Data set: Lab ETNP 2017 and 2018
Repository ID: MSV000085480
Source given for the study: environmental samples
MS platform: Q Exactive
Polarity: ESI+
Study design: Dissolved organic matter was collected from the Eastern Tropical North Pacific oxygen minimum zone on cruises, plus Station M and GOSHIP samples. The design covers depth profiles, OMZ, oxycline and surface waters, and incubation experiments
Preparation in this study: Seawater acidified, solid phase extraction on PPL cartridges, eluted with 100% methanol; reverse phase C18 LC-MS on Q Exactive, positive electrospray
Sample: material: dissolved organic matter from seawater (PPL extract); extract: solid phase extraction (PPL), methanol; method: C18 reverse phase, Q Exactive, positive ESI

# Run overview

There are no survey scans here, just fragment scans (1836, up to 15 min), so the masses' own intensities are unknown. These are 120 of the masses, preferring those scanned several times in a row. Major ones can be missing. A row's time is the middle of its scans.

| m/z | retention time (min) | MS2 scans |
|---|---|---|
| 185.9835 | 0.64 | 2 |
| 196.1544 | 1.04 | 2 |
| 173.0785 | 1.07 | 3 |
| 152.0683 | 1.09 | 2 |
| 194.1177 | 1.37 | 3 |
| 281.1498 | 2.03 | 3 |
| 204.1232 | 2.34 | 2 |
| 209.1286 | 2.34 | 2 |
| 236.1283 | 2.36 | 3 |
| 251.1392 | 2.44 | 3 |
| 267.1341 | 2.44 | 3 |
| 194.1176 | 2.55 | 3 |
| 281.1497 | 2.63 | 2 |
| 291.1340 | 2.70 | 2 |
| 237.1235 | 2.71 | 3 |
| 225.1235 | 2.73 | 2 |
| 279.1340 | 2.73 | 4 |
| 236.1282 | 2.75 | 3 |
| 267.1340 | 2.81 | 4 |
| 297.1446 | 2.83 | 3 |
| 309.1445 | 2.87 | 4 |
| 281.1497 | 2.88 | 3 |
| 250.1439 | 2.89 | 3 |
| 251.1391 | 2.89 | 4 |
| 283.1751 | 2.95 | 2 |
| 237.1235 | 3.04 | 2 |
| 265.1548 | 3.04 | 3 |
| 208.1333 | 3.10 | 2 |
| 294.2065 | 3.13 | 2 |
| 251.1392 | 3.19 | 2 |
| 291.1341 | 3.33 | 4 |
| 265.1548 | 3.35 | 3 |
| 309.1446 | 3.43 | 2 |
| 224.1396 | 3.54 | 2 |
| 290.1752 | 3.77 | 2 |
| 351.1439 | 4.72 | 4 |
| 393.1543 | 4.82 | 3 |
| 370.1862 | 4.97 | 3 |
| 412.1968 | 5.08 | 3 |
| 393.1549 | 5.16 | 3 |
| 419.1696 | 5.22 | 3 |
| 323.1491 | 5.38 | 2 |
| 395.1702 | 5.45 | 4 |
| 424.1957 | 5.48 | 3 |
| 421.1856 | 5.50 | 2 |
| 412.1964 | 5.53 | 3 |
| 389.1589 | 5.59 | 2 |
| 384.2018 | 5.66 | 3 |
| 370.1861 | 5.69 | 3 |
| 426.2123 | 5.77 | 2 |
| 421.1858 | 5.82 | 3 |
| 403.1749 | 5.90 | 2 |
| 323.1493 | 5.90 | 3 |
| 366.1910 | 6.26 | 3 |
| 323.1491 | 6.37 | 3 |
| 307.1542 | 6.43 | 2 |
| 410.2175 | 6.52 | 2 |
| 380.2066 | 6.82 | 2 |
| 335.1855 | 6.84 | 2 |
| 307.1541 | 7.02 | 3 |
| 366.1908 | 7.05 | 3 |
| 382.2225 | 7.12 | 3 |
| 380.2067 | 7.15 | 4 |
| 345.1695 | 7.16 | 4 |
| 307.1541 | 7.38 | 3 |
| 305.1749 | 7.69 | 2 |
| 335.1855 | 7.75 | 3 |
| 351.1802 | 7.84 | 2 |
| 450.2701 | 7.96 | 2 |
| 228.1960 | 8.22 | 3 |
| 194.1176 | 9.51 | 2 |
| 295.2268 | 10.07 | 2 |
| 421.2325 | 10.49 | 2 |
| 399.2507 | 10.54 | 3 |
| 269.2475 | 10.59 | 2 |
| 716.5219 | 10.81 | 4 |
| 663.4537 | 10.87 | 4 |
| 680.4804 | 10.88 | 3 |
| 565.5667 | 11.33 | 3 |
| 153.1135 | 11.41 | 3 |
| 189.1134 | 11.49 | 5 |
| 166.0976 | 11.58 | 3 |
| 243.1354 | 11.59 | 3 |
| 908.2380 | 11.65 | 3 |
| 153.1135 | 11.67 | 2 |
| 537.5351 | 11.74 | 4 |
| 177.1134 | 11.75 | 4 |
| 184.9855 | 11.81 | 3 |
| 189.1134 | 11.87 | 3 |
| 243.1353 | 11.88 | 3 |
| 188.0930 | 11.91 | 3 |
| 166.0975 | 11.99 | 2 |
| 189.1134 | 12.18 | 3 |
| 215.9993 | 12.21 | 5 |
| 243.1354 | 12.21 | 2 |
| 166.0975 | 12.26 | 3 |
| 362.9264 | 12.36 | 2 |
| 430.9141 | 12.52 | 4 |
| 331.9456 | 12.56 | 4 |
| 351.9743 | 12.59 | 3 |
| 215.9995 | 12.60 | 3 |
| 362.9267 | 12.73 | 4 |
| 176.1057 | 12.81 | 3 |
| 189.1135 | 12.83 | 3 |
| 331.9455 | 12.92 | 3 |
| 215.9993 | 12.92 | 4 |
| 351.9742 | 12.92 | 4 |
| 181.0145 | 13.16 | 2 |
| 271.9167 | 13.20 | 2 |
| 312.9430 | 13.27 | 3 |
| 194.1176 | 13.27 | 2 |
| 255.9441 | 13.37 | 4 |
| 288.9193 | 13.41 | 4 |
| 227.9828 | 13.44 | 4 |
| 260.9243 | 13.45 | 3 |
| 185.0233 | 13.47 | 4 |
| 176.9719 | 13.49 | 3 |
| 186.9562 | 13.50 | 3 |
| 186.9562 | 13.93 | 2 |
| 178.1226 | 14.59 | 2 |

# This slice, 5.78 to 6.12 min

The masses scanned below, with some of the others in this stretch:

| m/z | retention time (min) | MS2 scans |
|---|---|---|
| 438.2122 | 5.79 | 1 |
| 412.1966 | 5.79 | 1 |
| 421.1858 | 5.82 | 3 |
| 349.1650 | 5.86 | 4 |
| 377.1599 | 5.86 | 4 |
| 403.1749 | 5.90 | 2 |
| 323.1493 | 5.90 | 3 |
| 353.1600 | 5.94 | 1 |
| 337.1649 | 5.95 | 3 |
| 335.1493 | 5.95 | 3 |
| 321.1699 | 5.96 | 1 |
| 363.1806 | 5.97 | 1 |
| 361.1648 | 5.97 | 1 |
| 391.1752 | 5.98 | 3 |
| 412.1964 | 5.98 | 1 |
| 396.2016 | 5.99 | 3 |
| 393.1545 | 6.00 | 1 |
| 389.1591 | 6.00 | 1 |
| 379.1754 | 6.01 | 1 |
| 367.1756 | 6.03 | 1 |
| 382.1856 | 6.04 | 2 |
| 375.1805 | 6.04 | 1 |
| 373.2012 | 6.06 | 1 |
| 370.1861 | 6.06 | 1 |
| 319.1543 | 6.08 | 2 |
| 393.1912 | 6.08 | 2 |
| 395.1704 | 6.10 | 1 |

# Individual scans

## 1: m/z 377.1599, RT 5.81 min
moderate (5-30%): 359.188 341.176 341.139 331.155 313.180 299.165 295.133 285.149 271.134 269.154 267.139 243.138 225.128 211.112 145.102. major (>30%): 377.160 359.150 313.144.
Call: Composition C20H25O7+; not identified further. (p = 1.00).
Fragment ions: 145.102 = C11H13+ | 211.112 = C15H15O+ | 225.128 = C16H17O+ | 243.138 = C16H19O2+ | 267.139 = C18H19O2+ | 269.154 = C18H21O2+ | 271.134 = C17H19O3+ | 285.149 = C18H21O3+ | 295.133 = C19H19O3+ | 299.165 = C19H23O3+ | 313.144 = C19H21O4+ | 331.155 = C19H23O5+ | 341.139 = C20H21O5+ | 359.150 = C20H23O6+ | 377.160 = C20H25O7+ precursor

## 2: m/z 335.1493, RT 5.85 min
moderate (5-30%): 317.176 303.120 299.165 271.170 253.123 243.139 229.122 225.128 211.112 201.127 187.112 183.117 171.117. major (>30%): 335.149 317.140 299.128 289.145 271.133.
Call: Composition C18H23O6+; not identified further. (p = 1.00).
Fragment ions: 171.117 = C13H15+ | 183.117 = C14H15+ | 187.112 = C13H15O+ | 201.127 = C14H17O+ | 211.112 = C15H15O+ | 225.128 = C16H17O+ | 229.122 = C15H17O2+ | 243.139 = C16H19O2+ | 253.123 = C17H17O2+ | 271.133 = C17H19O3+ | 289.145 = C17H21O4+ | 299.128 = C18H19O4+ | 317.140 = C18H21O5+ | 335.149 = C18H23O6+ precursor

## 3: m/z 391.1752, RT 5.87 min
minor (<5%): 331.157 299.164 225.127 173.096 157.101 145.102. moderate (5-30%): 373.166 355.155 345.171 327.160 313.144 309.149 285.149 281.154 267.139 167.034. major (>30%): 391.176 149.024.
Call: Composition C21H27O7+; not identified further. (p = 1.00).
Fragment ions: 145.102 = C11H13+ | 149.024 = C8H5O3+ | 157.101 = C12H13+ | 167.034 = C8H7O4+ | 173.096 = C12H13O+ | 225.127 = C16H17O+ | 267.139 = C18H19O2+ | 281.154 = C19H21O2+ | 285.149 = C18H21O3+ | 299.164 = C19H23O3+ | 309.149 = C20H21O3+ | 313.144 = C19H21O4+ | 327.160 = C20H23O4+ | 345.171 = C20H25O5+ | 355.155 = C21H23O5+ | 373.166 = C21H25O6+ | 391.176 = C21H27O7+ precursor

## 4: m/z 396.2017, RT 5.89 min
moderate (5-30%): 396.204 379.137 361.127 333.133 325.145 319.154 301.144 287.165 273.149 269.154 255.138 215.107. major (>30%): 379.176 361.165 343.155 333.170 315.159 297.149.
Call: Likely formula C20H26O7 ([M+NH4]+, ion C20H30NO7+). (p = 0.97).
Fragment ions: 215.107 = C14H15O2+ | 255.138 = C17H19O2+ | 269.154 = C18H21O2+ | 273.149 = C17H21O3+ | 287.165 = C18H23O3+ | 297.149 = C19H21O3+ | 301.144 = C18H21O4+ | 315.159 = C19H23O4+ | 319.154 = C18H23O5+ | 333.133 = C18H21O6+ | 333.170 = C19H25O5+ | 343.155 = C20H23O5+ | 361.165 = C20H25O6+ | 379.176 = C20H27O7+ | 396.204 = C20H30NO7+ precursor

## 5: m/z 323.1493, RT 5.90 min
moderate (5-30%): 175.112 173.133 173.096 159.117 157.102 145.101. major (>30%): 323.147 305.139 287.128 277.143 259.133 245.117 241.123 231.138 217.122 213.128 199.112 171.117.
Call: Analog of 14-Hydroxy-Parthenolide (C=C1C(=O)OC2C1CCC(CO)=CCCC1(C)OC21); mass difference +58.0055, +C2H2O2. Likely C17H22O6, observed as [M+H]+. The link is tentative.
Fragment ions: 145.101 = C11H13+ | 157.102 = C12H13+ | 159.117 = C12H15+ | 171.117 = C13H15+ | 173.096 = C12H13O+ | 173.133 = C13H17+ | 175.112 = C12H15O+ | 199.112 = C14H15O+ | 217.122 = C14H17O2+ | 231.138 = C15H19O2+ | 241.123 = C16H17O2+ | 245.117 = C15H17O3+ | 259.133 = C16H19O3+ | 277.143 = C16H21O4+ | 287.128 = C17H19O4+ | 305.139 = C17H21O5+ | 323.147 = C17H23O6+ precursor

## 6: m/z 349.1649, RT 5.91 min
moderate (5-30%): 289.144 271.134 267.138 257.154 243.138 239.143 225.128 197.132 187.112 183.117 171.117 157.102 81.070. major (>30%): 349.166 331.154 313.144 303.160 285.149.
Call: Composition C19H25O6+; not identified further. (p = 1.00).
Fragment ions: 81.070 = C6H9+ | 157.102 = C12H13+ | 171.117 = C13H15+ | 183.117 = C14H15+ | 187.112 = C13H15O+ | 197.132 = C15H17+ | 225.128 = C16H17O+ | 239.143 = C17H19O+ | 243.138 = C16H19O2+ | 257.154 = C17H21O2+ | 267.138 = C18H19O2+ | 271.134 = C17H19O3+ | 285.149 = C18H21O3+ | 289.144 = C17H21O4+ | 303.160 = C18H23O4+ | 313.144 = C19H21O4+ | 331.154 = C19H23O5+ | 349.166 = C19H25O6+ precursor

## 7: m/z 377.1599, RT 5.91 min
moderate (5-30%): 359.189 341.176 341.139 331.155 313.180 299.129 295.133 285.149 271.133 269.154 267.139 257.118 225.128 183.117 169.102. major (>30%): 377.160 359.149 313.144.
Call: Composition C20H25O7+; not identified further. (p = 1.00).
Fragment ions: 169.102 = C13H13+ | 183.117 = C14H15+ | 225.128 = C16H17O+ | 257.118 = C16H17O3+ | 267.139 = C18H19O2+ | 269.154 = C18H21O2+ | 271.133 = C17H19O3+ | 285.149 = C18H21O3+ | 295.133 = C19H19O3+ | 299.129 = C18H19O4+ | 313.144 = C19H21O4+ | 331.155 = C19H23O5+ | 341.139 = C20H21O5+ | 359.149 = C20H23O6+ | 377.160 = C20H25O7+ precursor

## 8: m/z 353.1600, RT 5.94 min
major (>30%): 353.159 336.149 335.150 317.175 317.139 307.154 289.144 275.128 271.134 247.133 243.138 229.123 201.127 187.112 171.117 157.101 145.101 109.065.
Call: Likely formula C18H24O7 ([M+H]+, ion C18H25O7+). (p = 0.88).
Fragment ions: 109.065 = C7H9O+ | 145.101 = C11H13+ | 157.101 = C12H13+ | 171.117 = C13H15+ | 187.112 = C13H15O+ | 201.127 = C14H17O+ | 229.123 = C15H17O2+ | 243.138 = C16H19O2+ | 247.133 = C15H19O3+ | 271.134 = C17H19O3+ | 275.128 = C16H19O4+ | 289.144 = C17H21O4+ | 307.154 = C17H23O5+ | 317.139 = C18H21O5+ | 335.150 = C18H23O6+ | 353.159 = C18H25O7+ precursor

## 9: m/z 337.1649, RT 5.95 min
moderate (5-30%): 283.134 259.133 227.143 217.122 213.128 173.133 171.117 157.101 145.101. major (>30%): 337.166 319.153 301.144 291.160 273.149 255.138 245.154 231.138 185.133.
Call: Composition C18H25O6+; not identified further. (p = 1.00).
Fragment ions: 145.101 = C11H13+ | 157.101 = C12H13+ | 171.117 = C13H15+ | 173.133 = C13H17+ | 185.133 = C14H17+ | 213.128 = C15H17O+ | 217.122 = C14H17O2+ | 227.143 = C16H19O+ | 231.138 = C15H19O2+ | 245.154 = C16H21O2+ | 255.138 = C17H19O2+ | 259.133 = C16H19O3+ | 273.149 = C17H21O3+ | 283.134 = C18H19O3+ | 291.160 = C17H23O4+ | 301.144 = C18H21O4+ | 319.153 = C18H23O5+ | 337.166 = C18H25O6+ precursor

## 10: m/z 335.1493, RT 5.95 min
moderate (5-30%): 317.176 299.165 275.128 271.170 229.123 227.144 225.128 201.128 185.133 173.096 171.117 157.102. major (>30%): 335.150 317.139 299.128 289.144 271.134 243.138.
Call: Composition C18H23O6+; not identified further. (p = 1.00).
Fragment ions: 157.102 = C12H13+ | 171.117 = C13H15+ | 173.096 = C12H13O+ | 185.133 = C14H17+ | 201.128 = C14H17O+ | 225.128 = C16H17O+ | 227.144 = C16H19O+ | 229.123 = C15H17O2+ | 243.138 = C16H19O2+ | 271.134 = C17H19O3+ | 275.128 = C16H19O4+ | 289.144 = C17H21O4+ | 299.128 = C18H19O4+ | 317.139 = C18H21O5+ | 335.150 = C18H23O6+ precursor

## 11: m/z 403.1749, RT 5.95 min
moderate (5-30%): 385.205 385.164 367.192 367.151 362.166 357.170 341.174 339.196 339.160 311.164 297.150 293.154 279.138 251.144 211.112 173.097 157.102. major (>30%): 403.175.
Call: Best ion formula, uncertain: C22H27O7+. This ion alone may not settle the call. (p = 0.88).
Fragment ions: 157.102 = C12H13+ | 173.097 = C12H13O+ | 211.112 = C15H15O+ | 251.144 = C18H19O+ | 279.138 = C19H19O2+ | 293.154 = C20H21O2+ | 297.150 = C19H21O3+ | 311.164 = C20H23O3+ | 339.160 = C21H23O4+ | 341.174 = C21H25O4+ | 357.170 = C21H25O5+ | 385.164 = C22H25O6+ | 403.175 = C22H27O7+ precursor

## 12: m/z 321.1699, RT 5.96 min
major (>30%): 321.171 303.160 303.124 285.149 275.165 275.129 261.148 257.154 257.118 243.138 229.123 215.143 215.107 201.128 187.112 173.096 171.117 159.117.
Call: Likely formula C18H24O5 ([M+H]+, ion C18H25O5+). (p = 0.88).
Fragment ions: 159.117 = C12H15+ | 171.117 = C13H15+ | 173.096 = C12H13O+ | 187.112 = C13H15O+ | 201.128 = C14H17O+ | 215.107 = C14H15O2+ | 215.143 = C15H19O+ | 229.123 = C15H17O2+ | 243.138 = C16H19O2+ | 257.118 = C16H17O3+ | 257.154 = C17H21O2+ | 261.148 = C16H21O3+ | 275.129 = C16H19O4+ | 275.165 = C17H23O3+ | 285.149 = C18H21O3+ | 303.160 = C18H23O4+ | 321.171 = C18H25O5+ precursor

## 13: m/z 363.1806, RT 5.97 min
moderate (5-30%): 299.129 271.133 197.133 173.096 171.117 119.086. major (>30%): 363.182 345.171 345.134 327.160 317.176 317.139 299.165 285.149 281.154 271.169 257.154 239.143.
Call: Likely formula C20H26O6 ([M+H]+, ion C20H27O6+). (p = 0.91).
Fragment ions: 119.086 = C9H11+ | 171.117 = C13H15+ | 173.096 = C12H13O+ | 197.133 = C15H17+ | 239.143 = C17H19O+ | 257.154 = C17H21O2+ | 271.133 = C17H19O3+ | 271.169 = C18H23O2+ | 281.154 = C19H21O2+ | 285.149 = C18H21O3+ | 299.129 = C18H19O4+ | 299.165 = C19H23O3+ | 317.139 = C18H21O5+ | 317.176 = C19H25O4+ | 327.160 = C20H23O4+ | 345.171 = C20H25O5+ | 363.182 = C20H27O6+ precursor

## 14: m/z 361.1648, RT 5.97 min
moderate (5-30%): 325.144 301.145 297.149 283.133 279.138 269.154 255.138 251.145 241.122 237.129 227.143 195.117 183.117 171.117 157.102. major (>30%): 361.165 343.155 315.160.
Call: Composition C20H25O6+; not identified further. (p = 1.00).
Fragment ions: 157.102 = C12H13+ | 171.117 = C13H15+ | 183.117 = C14H15+ | 195.117 = C15H15+ | 227.143 = C16H19O+ | 237.129 = C17H17O+ | 241.122 = C16H17O2+ | 255.138 = C17H19O2+ | 269.154 = C18H21O2+ | 279.138 = C19H19O2+ | 283.133 = C18H19O3+ | 297.149 = C19H21O3+ | 301.145 = C18H21O4+ | 315.160 = C19H23O4+ | 325.144 = C20H21O4+ | 343.155 = C20H23O5+ | 361.165 = C20H25O6+ precursor

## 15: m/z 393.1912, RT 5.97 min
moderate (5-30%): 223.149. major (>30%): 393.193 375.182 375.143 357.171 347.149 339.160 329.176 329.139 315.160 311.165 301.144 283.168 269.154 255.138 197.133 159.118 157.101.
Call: Likely formula C21H28O7 ([M+H]+, ion C21H29O7+). (p = 0.87). Class: Prenol lipids.
Fragment ions: 157.101 = C12H13+ | 159.118 = C12H15+ | 197.133 = C15H17+ | 223.149 = C17H19+ | 255.138 = C17H19O2+ | 269.154 = C18H21O2+ | 301.144 = C18H21O4+ | 311.165 = C20H23O3+ | 315.160 = C19H23O4+ | 329.139 = C19H21O5+ | 329.176 = C20H25O4+ | 339.160 = C21H23O4+ | 347.149 = C19H23O6+ | 357.171 = C21H25O5+ | 375.182 = C21H27O6+ | 393.193 = C21H29O7+ precursor

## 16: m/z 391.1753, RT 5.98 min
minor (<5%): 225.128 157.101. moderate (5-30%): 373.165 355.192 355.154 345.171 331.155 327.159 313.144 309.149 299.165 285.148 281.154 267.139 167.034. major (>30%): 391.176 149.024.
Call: Likely formula C21H26O7 ([M+H]+, ion C21H27O7+). (p = 0.81).
Fragment ions: 149.024 = C8H5O3+ | 157.101 = C12H13+ | 167.034 = C8H7O4+ | 225.128 = C16H17O+ | 267.139 = C18H19O2+ | 281.154 = C19H21O2+ | 285.148 = C18H21O3+ | 299.165 = C19H23O3+ | 309.149 = C20H21O3+ | 313.144 = C19H21O4+ | 327.159 = C20H23O4+ | 331.155 = C19H23O5+ | 345.171 = C20H25O5+ | 355.154 = C21H23O5+ | 373.165 = C21H25O6+ | 391.176 = C21H27O7+ precursor

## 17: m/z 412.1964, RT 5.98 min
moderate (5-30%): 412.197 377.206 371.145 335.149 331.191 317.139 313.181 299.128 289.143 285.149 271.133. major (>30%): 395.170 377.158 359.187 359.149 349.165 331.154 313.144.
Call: Likely formula C20H26O8 ([M+NH4]+, ion C20H30NO8+). (p = 0.96).
Fragment ions: 271.133 = C17H19O3+ | 285.149 = C18H21O3+ | 289.143 = C17H21O4+ | 299.128 = C18H19O4+ | 313.144 = C19H21O4+ | 317.139 = C18H21O5+ | 331.154 = C19H23O5+ | 335.149 = C18H23O6+ | 349.165 = C19H25O6+ | 359.149 = C20H23O6+ | 395.170 = C20H27O8+ | 412.197 = C20H30NO8+ precursor

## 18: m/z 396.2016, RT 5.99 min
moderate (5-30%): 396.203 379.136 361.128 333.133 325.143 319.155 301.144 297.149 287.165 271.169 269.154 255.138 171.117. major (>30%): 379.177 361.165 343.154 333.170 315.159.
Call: Likely formula C20H26O7 ([M+NH4]+, ion C20H30NO7+). (p = 0.97).
Fragment ions: 171.117 = C13H15+ | 255.138 = C17H19O2+ | 269.154 = C18H21O2+ | 271.169 = C18H23O2+ | 287.165 = C18H23O3+ | 297.149 = C19H21O3+ | 301.144 = C18H21O4+ | 315.159 = C19H23O4+ | 319.155 = C18H23O5+ | 325.143 = C20H21O4+ | 333.133 = C18H21O6+ | 333.170 = C19H25O5+ | 343.154 = C20H23O5+ | 361.165 = C20H25O6+ | 396.203 = C20H30NO7+ precursor

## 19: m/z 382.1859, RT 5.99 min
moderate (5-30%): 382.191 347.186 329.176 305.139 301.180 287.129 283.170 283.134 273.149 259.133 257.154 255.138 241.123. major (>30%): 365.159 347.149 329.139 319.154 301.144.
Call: Likely formula C19H24O7 ([M+NH4]+, ion C19H28NO7+). (p = 0.95).
Fragment ions: 241.123 = C16H17O2+ | 255.138 = C17H19O2+ | 257.154 = C17H21O2+ | 259.133 = C16H19O3+ | 273.149 = C17H21O3+ | 283.134 = C18H19O3+ | 287.129 = C17H19O4+ | 301.144 = C18H21O4+ | 305.139 = C17H21O5+ | 319.154 = C18H23O5+ | 329.139 = C19H21O5+ | 347.149 = C19H23O6+ | 365.159 = C19H25O7+ | 382.191 = C19H28NO7+ precursor

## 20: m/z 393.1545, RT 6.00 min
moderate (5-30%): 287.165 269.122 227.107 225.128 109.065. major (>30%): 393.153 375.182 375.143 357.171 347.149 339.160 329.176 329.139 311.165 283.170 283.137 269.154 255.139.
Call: Likely formula C20H24O8 ([M+H]+, ion C20H25O8+). (p = 0.89).
Fragment ions: 109.065 = C7H9O+ | 225.128 = C16H17O+ | 227.107 = C15H15O2+ | 255.139 = C17H19O2+ | 269.154 = C18H21O2+ | 287.165 = C18H23O3+ | 329.139 = C19H21O5+ | 347.149 = C19H23O6+ | 393.153 = C20H25O8+ precursor

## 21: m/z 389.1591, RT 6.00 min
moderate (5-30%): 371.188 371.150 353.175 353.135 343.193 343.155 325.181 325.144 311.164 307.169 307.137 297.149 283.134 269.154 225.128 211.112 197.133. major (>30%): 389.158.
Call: Best ion formula, uncertain: C21H25O7+. A better scan would help confirm this. (p = 0.79).
Fragment ions: 197.133 = C15H17+ | 211.112 = C15H15O+ | 225.128 = C16H17O+ | 269.154 = C18H21O2+ | 283.134 = C18H19O3+ | 297.149 = C19H21O3+ | 311.164 = C20H23O3+ | 325.144 = C20H21O4+ | 343.155 = C20H23O5+ | 371.150 = C21H23O6+ | 389.158 = C21H25O7+ precursor

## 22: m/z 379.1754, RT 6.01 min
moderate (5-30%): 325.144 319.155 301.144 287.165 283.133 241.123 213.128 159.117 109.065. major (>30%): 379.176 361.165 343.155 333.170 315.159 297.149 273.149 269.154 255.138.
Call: Composition C20H27O7+; not identified further. (p = 1.00).
Fragment ions: 109.065 = C7H9O+ | 159.117 = C12H15+ | 213.128 = C15H17O+ | 241.123 = C16H17O2+ | 255.138 = C17H19O2+ | 269.154 = C18H21O2+ | 273.149 = C17H21O3+ | 283.133 = C18H19O3+ | 287.165 = C18H23O3+ | 297.149 = C19H21O3+ | 301.144 = C18H21O4+ | 315.159 = C19H23O4+ | 319.155 = C18H23O5+ | 325.144 = C20H21O4+ | 333.170 = C19H25O5+ | 343.155 = C20H23O5+ | 361.165 = C20H25O6+ | 379.176 = C20H27O7+ precursor

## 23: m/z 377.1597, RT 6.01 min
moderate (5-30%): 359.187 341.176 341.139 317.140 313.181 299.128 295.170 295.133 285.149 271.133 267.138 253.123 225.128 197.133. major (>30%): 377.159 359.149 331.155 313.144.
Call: Composition C20H25O7+; not identified further. (p = 1.00).
Fragment ions: 197.133 = C15H17+ | 225.128 = C16H17O+ | 253.123 = C17H17O2+ | 267.138 = C18H19O2+ | 271.133 = C17H19O3+ | 285.149 = C18H21O3+ | 295.133 = C19H19O3+ | 299.128 = C18H19O4+ | 313.144 = C19H21O4+ | 331.155 = C19H23O5+ | 341.139 = C20H21O5+ | 359.149 = C20H23O6+ | 377.159 = C20H25O7+ precursor

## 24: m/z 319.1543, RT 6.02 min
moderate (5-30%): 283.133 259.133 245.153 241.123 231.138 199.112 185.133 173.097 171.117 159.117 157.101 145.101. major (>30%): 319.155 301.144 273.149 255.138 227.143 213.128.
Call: Composition C18H23O5+; not identified further. (p = 1.00).
Fragment ions: 145.101 = C11H13+ | 157.101 = C12H13+ | 159.117 = C12H15+ | 171.117 = C13H15+ | 173.097 = C12H13O+ | 185.133 = C14H17+ | 199.112 = C14H15O+ | 213.128 = C15H17O+ | 227.143 = C16H19O+ | 231.138 = C15H19O2+ | 241.123 = C16H17O2+ | 245.153 = C16H21O2+ | 255.138 = C17H19O2+ | 259.133 = C16H19O3+ | 273.149 = C17H21O3+ | 283.133 = C18H19O3+ | 301.144 = C18H21O4+ | 319.155 = C18H23O5+ precursor

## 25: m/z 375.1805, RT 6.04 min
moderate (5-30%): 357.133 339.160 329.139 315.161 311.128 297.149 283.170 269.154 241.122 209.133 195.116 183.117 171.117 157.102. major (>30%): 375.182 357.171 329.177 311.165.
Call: Composition C21H27O6+; not identified further. (p = 1.00).
Fragment ions: 157.102 = C12H13+ | 171.117 = C13H15+ | 183.117 = C14H15+ | 195.116 = C15H15+ | 209.133 = C16H17+ | 241.122 = C16H17O2+ | 269.154 = C18H21O2+ | 283.170 = C19H23O2+ | 297.149 = C19H21O3+ | 311.128 = C19H19O4+ | 311.165 = C20H23O3+ | 329.139 = C19H21O5+ | 339.160 = C21H23O4+ | 357.171 = C21H25O5+ | 375.182 = C21H27O6+ precursor

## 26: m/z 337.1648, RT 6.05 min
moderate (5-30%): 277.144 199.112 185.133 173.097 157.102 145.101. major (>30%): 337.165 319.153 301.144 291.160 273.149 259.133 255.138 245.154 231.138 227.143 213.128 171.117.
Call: Composition C18H25O6+; not identified further. (p = 1.00).
Fragment ions: 145.101 = C11H13+ | 157.102 = C12H13+ | 171.117 = C13H15+ | 173.097 = C12H13O+ | 185.133 = C14H17+ | 199.112 = C14H15O+ | 213.128 = C15H17O+ | 227.143 = C16H19O+ | 231.138 = C15H19O2+ | 245.154 = C16H21O2+ | 255.138 = C17H19O2+ | 259.133 = C16H19O3+ | 273.149 = C17H21O3+ | 277.144 = C16H21O4+ | 291.160 = C17H23O4+ | 301.144 = C18H21O4+ | 319.153 = C18H23O5+ | 337.165 = C18H25O6+ precursor

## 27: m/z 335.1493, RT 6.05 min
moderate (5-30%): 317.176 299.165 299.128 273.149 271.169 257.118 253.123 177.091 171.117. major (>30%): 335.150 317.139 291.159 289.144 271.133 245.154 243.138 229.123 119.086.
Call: Composition C18H23O6+; not identified further. (p = 1.00).
Fragment ions: 119.086 = C9H11+ | 171.117 = C13H15+ | 177.091 = C11H13O2+ | 229.123 = C15H17O2+ | 243.138 = C16H19O2+ | 245.154 = C16H21O2+ | 253.123 = C17H17O2+ | 257.118 = C16H17O3+ | 271.133 = C17H19O3+ | 273.149 = C17H21O3+ | 289.144 = C17H21O4+ | 291.159 = C17H23O4+ | 299.128 = C18H19O4+ | 317.139 = C18H21O5+ | 335.150 = C18H23O6+ precursor

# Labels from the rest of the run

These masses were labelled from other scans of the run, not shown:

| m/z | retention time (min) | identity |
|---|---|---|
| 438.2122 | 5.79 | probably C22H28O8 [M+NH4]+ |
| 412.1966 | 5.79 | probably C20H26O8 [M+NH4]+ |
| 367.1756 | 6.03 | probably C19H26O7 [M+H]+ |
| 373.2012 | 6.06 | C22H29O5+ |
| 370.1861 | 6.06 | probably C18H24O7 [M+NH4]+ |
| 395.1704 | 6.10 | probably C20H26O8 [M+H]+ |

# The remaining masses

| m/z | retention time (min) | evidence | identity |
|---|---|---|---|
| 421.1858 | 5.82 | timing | probably [M+H]+ of the molecule that gives 438.2122 (C22H28O8) |
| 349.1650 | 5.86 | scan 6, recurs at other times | C19H25O6+ (perhaps background, or a peak's tail) |
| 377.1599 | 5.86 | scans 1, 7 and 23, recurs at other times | C20H25O7+ (perhaps background, or a peak's tail) |
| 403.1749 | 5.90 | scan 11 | tentatively C22H27O7+ |
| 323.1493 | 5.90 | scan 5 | probably C17H22O6 [M+H]+ |
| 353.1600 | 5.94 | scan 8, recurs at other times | probably C18H24O7 [M+H]+ (perhaps background, or a peak's tail) |
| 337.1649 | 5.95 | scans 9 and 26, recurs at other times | C18H25O6+ (perhaps background, or a peak's tail) |
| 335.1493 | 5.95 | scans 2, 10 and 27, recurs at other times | C18H23O6+ (perhaps background, or a peak's tail) |
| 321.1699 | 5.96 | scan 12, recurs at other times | probably C18H24O5 [M+H]+ (perhaps background, or a peak's tail) |
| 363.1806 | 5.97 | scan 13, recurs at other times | probably C20H26O6 [M+H]+ (perhaps background, or a peak's tail) |
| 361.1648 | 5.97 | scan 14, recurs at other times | C20H25O6+ (perhaps background, or a peak's tail) |
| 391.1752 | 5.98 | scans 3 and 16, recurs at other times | probably C21H26O7 [M+H]+ (perhaps background, or a peak's tail) |
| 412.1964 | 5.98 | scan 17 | probably C20H26O8 [M+NH4]+ |
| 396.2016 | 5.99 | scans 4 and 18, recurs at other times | probably C20H26O7 [M+NH4]+ (perhaps background, or a peak's tail) |
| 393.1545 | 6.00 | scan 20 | probably C20H24O8 [M+H]+ |
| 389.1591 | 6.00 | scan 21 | tentatively C21H25O7+ |
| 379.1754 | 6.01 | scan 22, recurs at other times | C20H27O7+ (perhaps background, or a peak's tail) |
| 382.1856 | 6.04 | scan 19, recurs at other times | probably C19H24O7 [M+NH4]+ (perhaps background, or a peak's tail) |
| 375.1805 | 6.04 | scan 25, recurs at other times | C21H27O6+ (perhaps background, or a peak's tail) |
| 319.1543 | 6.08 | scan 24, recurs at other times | C18H23O5+ (perhaps background, or a peak's tail) |
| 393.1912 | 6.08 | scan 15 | probably C21H28O7 [M+H]+ |

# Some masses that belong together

- At 5.79 min, 2 masses probably come from one molecule, C22H28O8: 438.2122 [M+NH4]+ and 421.1858 [M+H]+.